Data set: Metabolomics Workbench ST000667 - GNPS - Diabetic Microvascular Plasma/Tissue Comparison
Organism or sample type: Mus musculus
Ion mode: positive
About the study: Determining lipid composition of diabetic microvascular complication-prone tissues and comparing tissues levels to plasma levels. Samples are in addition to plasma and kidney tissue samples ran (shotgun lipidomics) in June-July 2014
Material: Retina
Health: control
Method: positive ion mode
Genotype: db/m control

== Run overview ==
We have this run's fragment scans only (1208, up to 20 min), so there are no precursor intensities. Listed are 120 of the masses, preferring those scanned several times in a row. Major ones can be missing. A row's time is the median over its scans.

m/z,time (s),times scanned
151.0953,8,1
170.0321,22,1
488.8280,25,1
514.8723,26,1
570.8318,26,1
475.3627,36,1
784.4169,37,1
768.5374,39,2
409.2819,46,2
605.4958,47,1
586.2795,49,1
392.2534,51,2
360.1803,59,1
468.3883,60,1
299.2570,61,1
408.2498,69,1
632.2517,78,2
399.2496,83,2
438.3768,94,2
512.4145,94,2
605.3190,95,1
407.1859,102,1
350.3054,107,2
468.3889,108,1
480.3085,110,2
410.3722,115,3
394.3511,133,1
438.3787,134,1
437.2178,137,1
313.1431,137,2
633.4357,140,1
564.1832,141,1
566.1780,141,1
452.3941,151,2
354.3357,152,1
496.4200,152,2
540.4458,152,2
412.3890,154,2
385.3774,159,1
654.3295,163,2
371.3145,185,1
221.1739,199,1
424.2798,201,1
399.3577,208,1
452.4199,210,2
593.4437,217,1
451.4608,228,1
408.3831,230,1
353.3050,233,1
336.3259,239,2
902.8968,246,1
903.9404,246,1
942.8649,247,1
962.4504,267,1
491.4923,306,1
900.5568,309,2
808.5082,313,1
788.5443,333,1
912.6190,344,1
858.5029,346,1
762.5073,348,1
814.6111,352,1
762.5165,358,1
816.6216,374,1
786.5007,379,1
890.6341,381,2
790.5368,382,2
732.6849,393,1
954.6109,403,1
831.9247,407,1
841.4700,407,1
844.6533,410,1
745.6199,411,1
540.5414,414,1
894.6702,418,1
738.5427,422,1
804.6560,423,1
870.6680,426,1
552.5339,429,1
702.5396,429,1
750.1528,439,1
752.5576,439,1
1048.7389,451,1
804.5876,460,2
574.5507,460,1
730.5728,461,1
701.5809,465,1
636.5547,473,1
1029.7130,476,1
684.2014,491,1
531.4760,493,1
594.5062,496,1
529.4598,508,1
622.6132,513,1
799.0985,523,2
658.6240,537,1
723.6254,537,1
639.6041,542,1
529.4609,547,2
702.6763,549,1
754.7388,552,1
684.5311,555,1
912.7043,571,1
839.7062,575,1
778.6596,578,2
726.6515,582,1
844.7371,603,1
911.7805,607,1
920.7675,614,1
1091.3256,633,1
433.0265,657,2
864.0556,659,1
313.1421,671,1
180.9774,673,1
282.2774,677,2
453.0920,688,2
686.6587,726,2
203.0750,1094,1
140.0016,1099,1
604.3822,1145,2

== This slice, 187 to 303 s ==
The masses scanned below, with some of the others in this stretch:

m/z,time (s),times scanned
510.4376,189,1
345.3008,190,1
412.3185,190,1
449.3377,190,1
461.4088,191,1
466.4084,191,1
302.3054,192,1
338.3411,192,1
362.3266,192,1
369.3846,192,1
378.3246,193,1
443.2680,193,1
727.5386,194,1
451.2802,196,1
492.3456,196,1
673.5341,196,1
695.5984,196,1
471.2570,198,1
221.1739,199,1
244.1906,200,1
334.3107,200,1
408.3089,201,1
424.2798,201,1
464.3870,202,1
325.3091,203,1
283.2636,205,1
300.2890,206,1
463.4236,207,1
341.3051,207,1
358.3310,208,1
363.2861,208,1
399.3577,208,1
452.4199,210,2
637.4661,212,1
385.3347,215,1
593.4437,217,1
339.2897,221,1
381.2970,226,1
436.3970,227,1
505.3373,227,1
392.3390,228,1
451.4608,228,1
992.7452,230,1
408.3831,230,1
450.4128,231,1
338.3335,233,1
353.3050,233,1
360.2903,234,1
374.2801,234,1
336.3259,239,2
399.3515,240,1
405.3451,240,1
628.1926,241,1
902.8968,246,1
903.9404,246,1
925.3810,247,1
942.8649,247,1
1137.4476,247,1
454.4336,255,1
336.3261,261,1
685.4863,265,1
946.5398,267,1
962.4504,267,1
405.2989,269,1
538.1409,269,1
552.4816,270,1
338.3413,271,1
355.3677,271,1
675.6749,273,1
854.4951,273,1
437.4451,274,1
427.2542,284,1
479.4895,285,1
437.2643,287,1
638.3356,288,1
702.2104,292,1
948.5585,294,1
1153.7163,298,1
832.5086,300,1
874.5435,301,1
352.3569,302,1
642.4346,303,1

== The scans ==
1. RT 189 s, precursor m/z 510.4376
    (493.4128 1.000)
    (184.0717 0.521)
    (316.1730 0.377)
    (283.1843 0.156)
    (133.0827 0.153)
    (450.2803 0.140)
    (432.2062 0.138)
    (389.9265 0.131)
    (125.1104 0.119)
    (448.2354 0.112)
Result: Neutral losses: NH3 to 493.4128.

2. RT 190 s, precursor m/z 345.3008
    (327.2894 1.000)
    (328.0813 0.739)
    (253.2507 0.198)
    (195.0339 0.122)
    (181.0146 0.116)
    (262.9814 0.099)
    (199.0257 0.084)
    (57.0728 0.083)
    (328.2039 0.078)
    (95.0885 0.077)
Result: Composition C20H41O4+; not identified further. A better scan would help confirm this.

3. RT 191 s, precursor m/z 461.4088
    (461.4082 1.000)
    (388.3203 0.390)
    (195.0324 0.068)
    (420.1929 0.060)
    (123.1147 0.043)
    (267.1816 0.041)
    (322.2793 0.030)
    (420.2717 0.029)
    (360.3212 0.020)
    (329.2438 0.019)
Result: Ion formula probably C29H53N2O2+. Estimated probability 0.66.
Fragment ions:
  461.4082 C29H53N2O2+ precursor
  388.3203 C25H42NO2+ (C4H11N lost)

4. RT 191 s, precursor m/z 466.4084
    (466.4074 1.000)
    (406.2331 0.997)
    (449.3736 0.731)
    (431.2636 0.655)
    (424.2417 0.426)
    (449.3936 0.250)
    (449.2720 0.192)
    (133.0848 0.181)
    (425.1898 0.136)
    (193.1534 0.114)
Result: C25H56NO6+; most likely C25H52O6 as [M+NH4]+. No structure assigned.

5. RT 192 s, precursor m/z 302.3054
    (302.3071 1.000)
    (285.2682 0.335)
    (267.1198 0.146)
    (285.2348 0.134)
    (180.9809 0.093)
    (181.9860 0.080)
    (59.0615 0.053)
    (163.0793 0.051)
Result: Ion formula probably C18H40NO2+.

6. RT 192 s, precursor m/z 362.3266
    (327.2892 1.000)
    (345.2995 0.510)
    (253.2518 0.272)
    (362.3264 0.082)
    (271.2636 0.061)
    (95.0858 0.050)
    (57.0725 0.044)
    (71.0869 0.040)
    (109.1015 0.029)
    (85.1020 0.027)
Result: Probably MG 17:0, C20H40O4, as [M+NH4]+. Estimated probability 0.83.
Fragment ions:
  362.3264 C20H44NO4+ precursor
  345.2995 C20H41O4+ (NH3 lost)
  327.2892 C20H39O3+ (H2O + NH3 lost)
  271.2636 C17H35O2+ (C3H9NO2 lost)
  253.2518 C17H33O+
  95.0858 C7H11+

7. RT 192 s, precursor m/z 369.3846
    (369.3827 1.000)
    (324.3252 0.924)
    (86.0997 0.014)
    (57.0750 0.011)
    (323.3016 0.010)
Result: Likely Stearamidopropyl dimethylamine, CCCCCCCCCCCCCCCCCC(=O)NCCCN(C)C or a close isomer (C23H48N2O, [M+H]+). Estimated probability 0.81. Likely class: Fatty Acyls.
Fragment ions:
  369.3827 C23H49N2O+ precursor
  324.3252 C21H42NO+ (C2H7N lost)

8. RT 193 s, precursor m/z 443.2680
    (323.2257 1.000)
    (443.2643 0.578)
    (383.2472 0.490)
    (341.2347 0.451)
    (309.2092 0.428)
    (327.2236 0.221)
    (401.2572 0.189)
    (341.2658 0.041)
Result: Neutral losses: C2H2O to 401.2572, C2H4O2 to 383.2472.

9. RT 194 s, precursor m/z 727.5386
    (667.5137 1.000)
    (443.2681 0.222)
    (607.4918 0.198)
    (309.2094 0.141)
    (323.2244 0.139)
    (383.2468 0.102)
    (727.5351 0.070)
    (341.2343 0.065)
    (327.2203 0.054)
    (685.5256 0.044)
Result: Candidate ion formulas, none certain: C40H76N2O7P+, score 0.18.

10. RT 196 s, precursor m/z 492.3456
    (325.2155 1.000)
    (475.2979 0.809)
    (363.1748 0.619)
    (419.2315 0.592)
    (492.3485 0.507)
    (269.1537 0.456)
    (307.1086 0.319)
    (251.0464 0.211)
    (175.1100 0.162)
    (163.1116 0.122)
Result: Ion formula probably C32H46NO3+. Much of the strong signal is not assigned to this ion.

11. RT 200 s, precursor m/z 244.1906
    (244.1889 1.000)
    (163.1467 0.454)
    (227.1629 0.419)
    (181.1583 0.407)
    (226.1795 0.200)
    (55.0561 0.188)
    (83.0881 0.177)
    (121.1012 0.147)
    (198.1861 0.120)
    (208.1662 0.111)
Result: Composition C13H26NO3+; not identified further. A better scan would help confirm this.

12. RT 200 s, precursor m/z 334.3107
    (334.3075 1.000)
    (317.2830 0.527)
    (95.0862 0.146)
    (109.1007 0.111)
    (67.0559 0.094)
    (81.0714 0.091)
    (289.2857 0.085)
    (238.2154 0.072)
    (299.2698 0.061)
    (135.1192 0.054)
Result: Candidate ion formulas, none certain: C22H40NO+, score 0.91. Top candidate: [M+H]+ of C22H39NO. Assuming C22H40NO+: assigned product ions: 317.2830 C22H37O+, 238.2154 C15H28NO+, 109.1007 C8H13+, 95.0862 C7H11+.

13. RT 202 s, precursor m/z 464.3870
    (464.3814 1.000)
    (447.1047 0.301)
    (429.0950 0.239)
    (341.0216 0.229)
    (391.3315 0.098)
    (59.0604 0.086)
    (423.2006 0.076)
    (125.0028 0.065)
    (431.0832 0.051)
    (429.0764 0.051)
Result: Likely siloxane background ion. A better scan would help confirm this. Estimated probability 0.93.

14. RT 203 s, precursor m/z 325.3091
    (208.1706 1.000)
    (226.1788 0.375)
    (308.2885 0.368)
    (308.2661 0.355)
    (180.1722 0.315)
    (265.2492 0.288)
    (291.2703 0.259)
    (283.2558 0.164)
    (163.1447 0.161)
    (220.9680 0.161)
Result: Not annotated.

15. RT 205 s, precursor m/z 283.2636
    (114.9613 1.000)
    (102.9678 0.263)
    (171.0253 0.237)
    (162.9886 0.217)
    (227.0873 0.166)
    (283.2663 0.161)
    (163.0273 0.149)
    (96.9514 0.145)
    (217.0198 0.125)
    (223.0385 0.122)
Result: Ion formula probably C18H35O2+. Much of the strong signal is not assigned to this ion.

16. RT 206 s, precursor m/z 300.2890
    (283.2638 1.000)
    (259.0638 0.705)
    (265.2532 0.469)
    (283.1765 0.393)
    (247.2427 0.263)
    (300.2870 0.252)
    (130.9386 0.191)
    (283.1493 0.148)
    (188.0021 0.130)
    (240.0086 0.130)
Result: Composition C18H38NO2+; not identified further. A better scan would help confirm this.

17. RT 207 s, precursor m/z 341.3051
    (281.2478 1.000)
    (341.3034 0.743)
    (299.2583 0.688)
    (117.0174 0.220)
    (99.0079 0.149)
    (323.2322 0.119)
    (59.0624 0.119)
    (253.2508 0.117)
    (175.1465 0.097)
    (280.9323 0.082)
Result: Composition C21H41O3+; not identified further. A better scan would help confirm this. Estimated probability 0.93.
Fragment ions:
  341.3034 C21H41O3+ precursor
  299.2583 C18H35O3+ (C3H6 lost)
  281.2478 C18H33O2+ (C3H8O lost)
  253.2508 C17H33O+ (C4H8O2 lost)

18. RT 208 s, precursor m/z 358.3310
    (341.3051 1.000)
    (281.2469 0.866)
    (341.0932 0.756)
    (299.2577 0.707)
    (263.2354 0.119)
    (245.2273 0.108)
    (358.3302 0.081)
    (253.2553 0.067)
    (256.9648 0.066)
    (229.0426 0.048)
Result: Ion formula probably C21H44NO3+. Estimated probability 0.69.
Fragment ions:
  358.3302 C21H44NO3+ precursor
  341.3051 C21H41O3+ (NH3 lost)
  299.2577 C18H35O3+ (C3H9N lost)
  281.2469 C18H33O2+
  263.2354 C18H31O+
  245.2273 C18H29+

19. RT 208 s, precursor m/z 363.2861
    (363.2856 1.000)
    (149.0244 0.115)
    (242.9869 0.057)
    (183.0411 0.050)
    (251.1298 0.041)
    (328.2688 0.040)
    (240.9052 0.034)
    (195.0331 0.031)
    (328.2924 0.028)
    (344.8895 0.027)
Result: Composition C21H40NaO3+; not identified further. This ion alone may not settle the call.

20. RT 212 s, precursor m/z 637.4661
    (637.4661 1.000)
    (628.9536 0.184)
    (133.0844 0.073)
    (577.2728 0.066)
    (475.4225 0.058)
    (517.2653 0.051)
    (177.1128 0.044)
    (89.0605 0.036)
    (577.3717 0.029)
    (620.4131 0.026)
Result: Low-mass fragments fit 89.0605 C4H9O2+. Commonly read as 89.0605 (polyethylene glycol unit), though other structures fit.

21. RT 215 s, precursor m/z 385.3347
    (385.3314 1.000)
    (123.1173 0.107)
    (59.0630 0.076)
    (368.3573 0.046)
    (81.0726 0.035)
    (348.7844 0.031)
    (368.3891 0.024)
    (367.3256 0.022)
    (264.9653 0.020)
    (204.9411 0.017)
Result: Neutral losses: H2O to 367.3256. Low-mass fragments fit 123.1173 C9H15+.

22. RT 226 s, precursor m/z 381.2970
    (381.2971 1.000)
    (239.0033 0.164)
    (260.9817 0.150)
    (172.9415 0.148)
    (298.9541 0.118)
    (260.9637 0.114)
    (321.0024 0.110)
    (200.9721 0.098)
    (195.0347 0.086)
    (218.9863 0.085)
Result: Ion formula probably C21H42NaO4+. This ion alone may not settle the call.

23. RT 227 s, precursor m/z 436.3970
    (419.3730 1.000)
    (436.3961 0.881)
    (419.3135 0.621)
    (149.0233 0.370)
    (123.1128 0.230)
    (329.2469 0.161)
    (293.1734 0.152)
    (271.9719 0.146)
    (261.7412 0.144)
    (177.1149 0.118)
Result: Ion formula probably C24H54NO5+. A better scan would help confirm this.

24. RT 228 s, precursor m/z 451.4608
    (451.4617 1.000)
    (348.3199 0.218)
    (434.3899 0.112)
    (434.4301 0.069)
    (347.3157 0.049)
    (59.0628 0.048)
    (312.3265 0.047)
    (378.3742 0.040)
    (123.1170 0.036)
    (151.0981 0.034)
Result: Low-mass fragments fit 123.1170 C9H15+.

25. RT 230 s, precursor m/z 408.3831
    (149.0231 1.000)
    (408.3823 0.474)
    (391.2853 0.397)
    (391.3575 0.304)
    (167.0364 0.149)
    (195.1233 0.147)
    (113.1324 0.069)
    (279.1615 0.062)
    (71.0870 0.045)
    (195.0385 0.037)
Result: Ion formula probably C26H50NO2+. This ion alone may not settle the call. Much of the strong signal is not assigned to this ion.

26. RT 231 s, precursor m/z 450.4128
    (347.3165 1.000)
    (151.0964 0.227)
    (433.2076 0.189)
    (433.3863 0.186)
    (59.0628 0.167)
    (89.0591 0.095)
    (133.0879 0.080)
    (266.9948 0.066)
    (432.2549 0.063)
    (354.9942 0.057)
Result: Ion formula probably C25H56NO5+. Estimated probability 0.61.
Fragment ions:
  433.3863 C25H53O5+ (NH3 lost)
  347.3165 C20H43O4+
  151.0964 C6H15O4+

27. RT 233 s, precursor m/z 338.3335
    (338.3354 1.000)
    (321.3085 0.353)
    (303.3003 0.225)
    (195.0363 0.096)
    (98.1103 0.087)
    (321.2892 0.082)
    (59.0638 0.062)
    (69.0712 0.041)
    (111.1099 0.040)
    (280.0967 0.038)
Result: Neutral losses: NH3 to 321.3085.

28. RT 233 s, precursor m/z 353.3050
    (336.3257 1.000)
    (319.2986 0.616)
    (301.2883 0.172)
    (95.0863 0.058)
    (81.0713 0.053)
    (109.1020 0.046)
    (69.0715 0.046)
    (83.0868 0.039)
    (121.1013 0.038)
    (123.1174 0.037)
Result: Ion formula probably C22H41O3+. This ion alone may not settle the call. Much of the strong signal is not assigned to this ion.

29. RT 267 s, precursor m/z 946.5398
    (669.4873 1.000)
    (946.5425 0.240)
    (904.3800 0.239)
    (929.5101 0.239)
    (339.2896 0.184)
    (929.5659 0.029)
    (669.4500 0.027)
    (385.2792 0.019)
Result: Formula only (level 4): ion C51H81NO13P+; adduct uncertain.
Fragment ions:
  946.5425 C51H81NO13P+ precursor
  339.2896 C21H39O3+

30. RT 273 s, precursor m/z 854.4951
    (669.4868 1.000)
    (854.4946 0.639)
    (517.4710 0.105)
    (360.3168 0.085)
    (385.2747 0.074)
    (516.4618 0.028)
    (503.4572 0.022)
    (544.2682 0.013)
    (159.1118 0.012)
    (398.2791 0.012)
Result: Lipid: PS 42:11 (C48H72NO10P, [M+H]+).
Fragment ions:
  854.4946 C48H73NO10P+ precursor
  385.2747 C25H37O3+

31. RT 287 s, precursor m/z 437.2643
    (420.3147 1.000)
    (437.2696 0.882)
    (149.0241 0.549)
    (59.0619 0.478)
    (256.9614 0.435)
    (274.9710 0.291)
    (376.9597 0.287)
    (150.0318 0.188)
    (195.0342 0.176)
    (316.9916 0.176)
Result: Unassigned.

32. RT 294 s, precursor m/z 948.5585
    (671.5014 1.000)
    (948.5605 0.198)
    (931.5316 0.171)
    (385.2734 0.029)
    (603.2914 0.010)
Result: Ion formula probably C51H83NO13P+. Estimated probability 0.59.
Fragment ions:
  948.5605 C51H83NO13P+ precursor
  931.5316 C51H80O13P+ (NH3 lost)

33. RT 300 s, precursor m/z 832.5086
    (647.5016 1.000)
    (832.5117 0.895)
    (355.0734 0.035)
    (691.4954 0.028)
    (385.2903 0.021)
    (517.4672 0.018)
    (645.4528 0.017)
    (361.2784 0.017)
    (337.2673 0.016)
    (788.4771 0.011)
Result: Fragments are those of a phosphatidylserine. Mass fits PS 40:8, C46H74NO10P, as [M+H]+.

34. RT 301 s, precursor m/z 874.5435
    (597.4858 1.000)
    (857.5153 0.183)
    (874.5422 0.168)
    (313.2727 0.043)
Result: C45H81NO13P+; most likely C45H77O13P as [M+NH4]+. No structure assigned. Estimated probability 0.97. Likely class: Glycerophospholipids.
Fragment ions:
  874.5422 C45H81NO13P+ precursor
  857.5153 C45H78O13P+ (NH3 lost)
  313.2727 C19H37O3+

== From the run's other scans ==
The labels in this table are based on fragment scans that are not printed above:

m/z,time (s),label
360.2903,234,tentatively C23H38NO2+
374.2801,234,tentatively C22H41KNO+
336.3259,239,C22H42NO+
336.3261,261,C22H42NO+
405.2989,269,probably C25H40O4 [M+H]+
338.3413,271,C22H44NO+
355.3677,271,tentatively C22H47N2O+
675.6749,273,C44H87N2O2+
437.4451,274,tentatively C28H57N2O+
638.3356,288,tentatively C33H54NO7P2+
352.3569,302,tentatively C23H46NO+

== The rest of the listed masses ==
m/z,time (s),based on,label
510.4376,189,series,"likely an ethoxylated polymer, one of a series with steps of C2H4O"
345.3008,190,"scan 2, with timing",probably [M+H]+ of the molecule that gives 362.3266 (likely MG 17:0)
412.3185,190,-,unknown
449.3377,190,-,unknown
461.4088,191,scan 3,tentatively C29H53N2O2+
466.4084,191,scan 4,"probably C25H52O6 [M+NH4]+, in a PEG-type series, so probably a contaminant"
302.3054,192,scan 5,tentatively C18H40NO2+
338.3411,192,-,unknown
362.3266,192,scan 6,"likely MG 17:0, C20H40O4 [M+NH4]+"
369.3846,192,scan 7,"likely Stearamidopropyl dimethylamine or an isomer, C23H48N2O [M+H]+, usually a lab contaminant"
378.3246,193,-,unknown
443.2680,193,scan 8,unknown
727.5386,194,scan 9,unknown
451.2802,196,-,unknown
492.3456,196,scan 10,tentatively C32H46NO3+ (the spectrum may be mixed)
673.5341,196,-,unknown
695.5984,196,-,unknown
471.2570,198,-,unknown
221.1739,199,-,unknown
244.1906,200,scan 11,probably C13H26NO3+
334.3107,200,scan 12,unknown
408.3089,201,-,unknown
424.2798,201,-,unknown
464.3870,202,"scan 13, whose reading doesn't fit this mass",unknown
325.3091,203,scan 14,unknown
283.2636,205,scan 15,tentatively C18H35O2+ (the spectrum may be mixed)
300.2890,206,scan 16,probably C18H38NO2+
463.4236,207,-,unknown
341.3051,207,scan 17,probably C21H41O3+
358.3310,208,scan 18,tentatively C21H44NO3+
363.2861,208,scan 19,probably C21H40NaO3+
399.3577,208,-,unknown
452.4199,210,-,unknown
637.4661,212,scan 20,unknown
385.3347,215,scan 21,unknown
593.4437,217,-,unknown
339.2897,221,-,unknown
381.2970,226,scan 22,tentatively C21H42NaO4+
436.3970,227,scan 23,tentatively C24H54NO5+
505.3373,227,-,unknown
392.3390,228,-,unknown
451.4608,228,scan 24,unknown
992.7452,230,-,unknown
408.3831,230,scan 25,tentatively C26H50NO2+ (the spectrum may be mixed)
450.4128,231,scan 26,tentatively C25H56NO5+
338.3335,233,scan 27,unknown
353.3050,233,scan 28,tentatively C22H41O3+ (the spectrum may be mixed)
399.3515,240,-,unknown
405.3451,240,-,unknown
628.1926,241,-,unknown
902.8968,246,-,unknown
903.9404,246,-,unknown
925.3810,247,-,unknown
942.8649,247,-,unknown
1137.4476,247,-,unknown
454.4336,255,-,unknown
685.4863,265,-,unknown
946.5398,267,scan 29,C51H81NO13P+
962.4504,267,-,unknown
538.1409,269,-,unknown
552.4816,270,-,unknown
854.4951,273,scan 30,"PS 42:11, C48H72NO10P [M+H]+"
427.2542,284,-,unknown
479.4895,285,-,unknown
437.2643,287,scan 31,unknown
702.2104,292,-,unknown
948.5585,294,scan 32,tentatively C51H83NO13P+
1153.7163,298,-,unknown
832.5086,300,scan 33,"PS 40:8, C46H74NO10P [M+H]+"
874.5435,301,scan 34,probably C45H77O13P [M+NH4]+
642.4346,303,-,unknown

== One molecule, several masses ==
- At 192 s, 2 masses probably come from one molecule, likely MG 17:0 (C20H40O4): 362.3266 [M+NH4]+ and 345.3008 [M+H]+.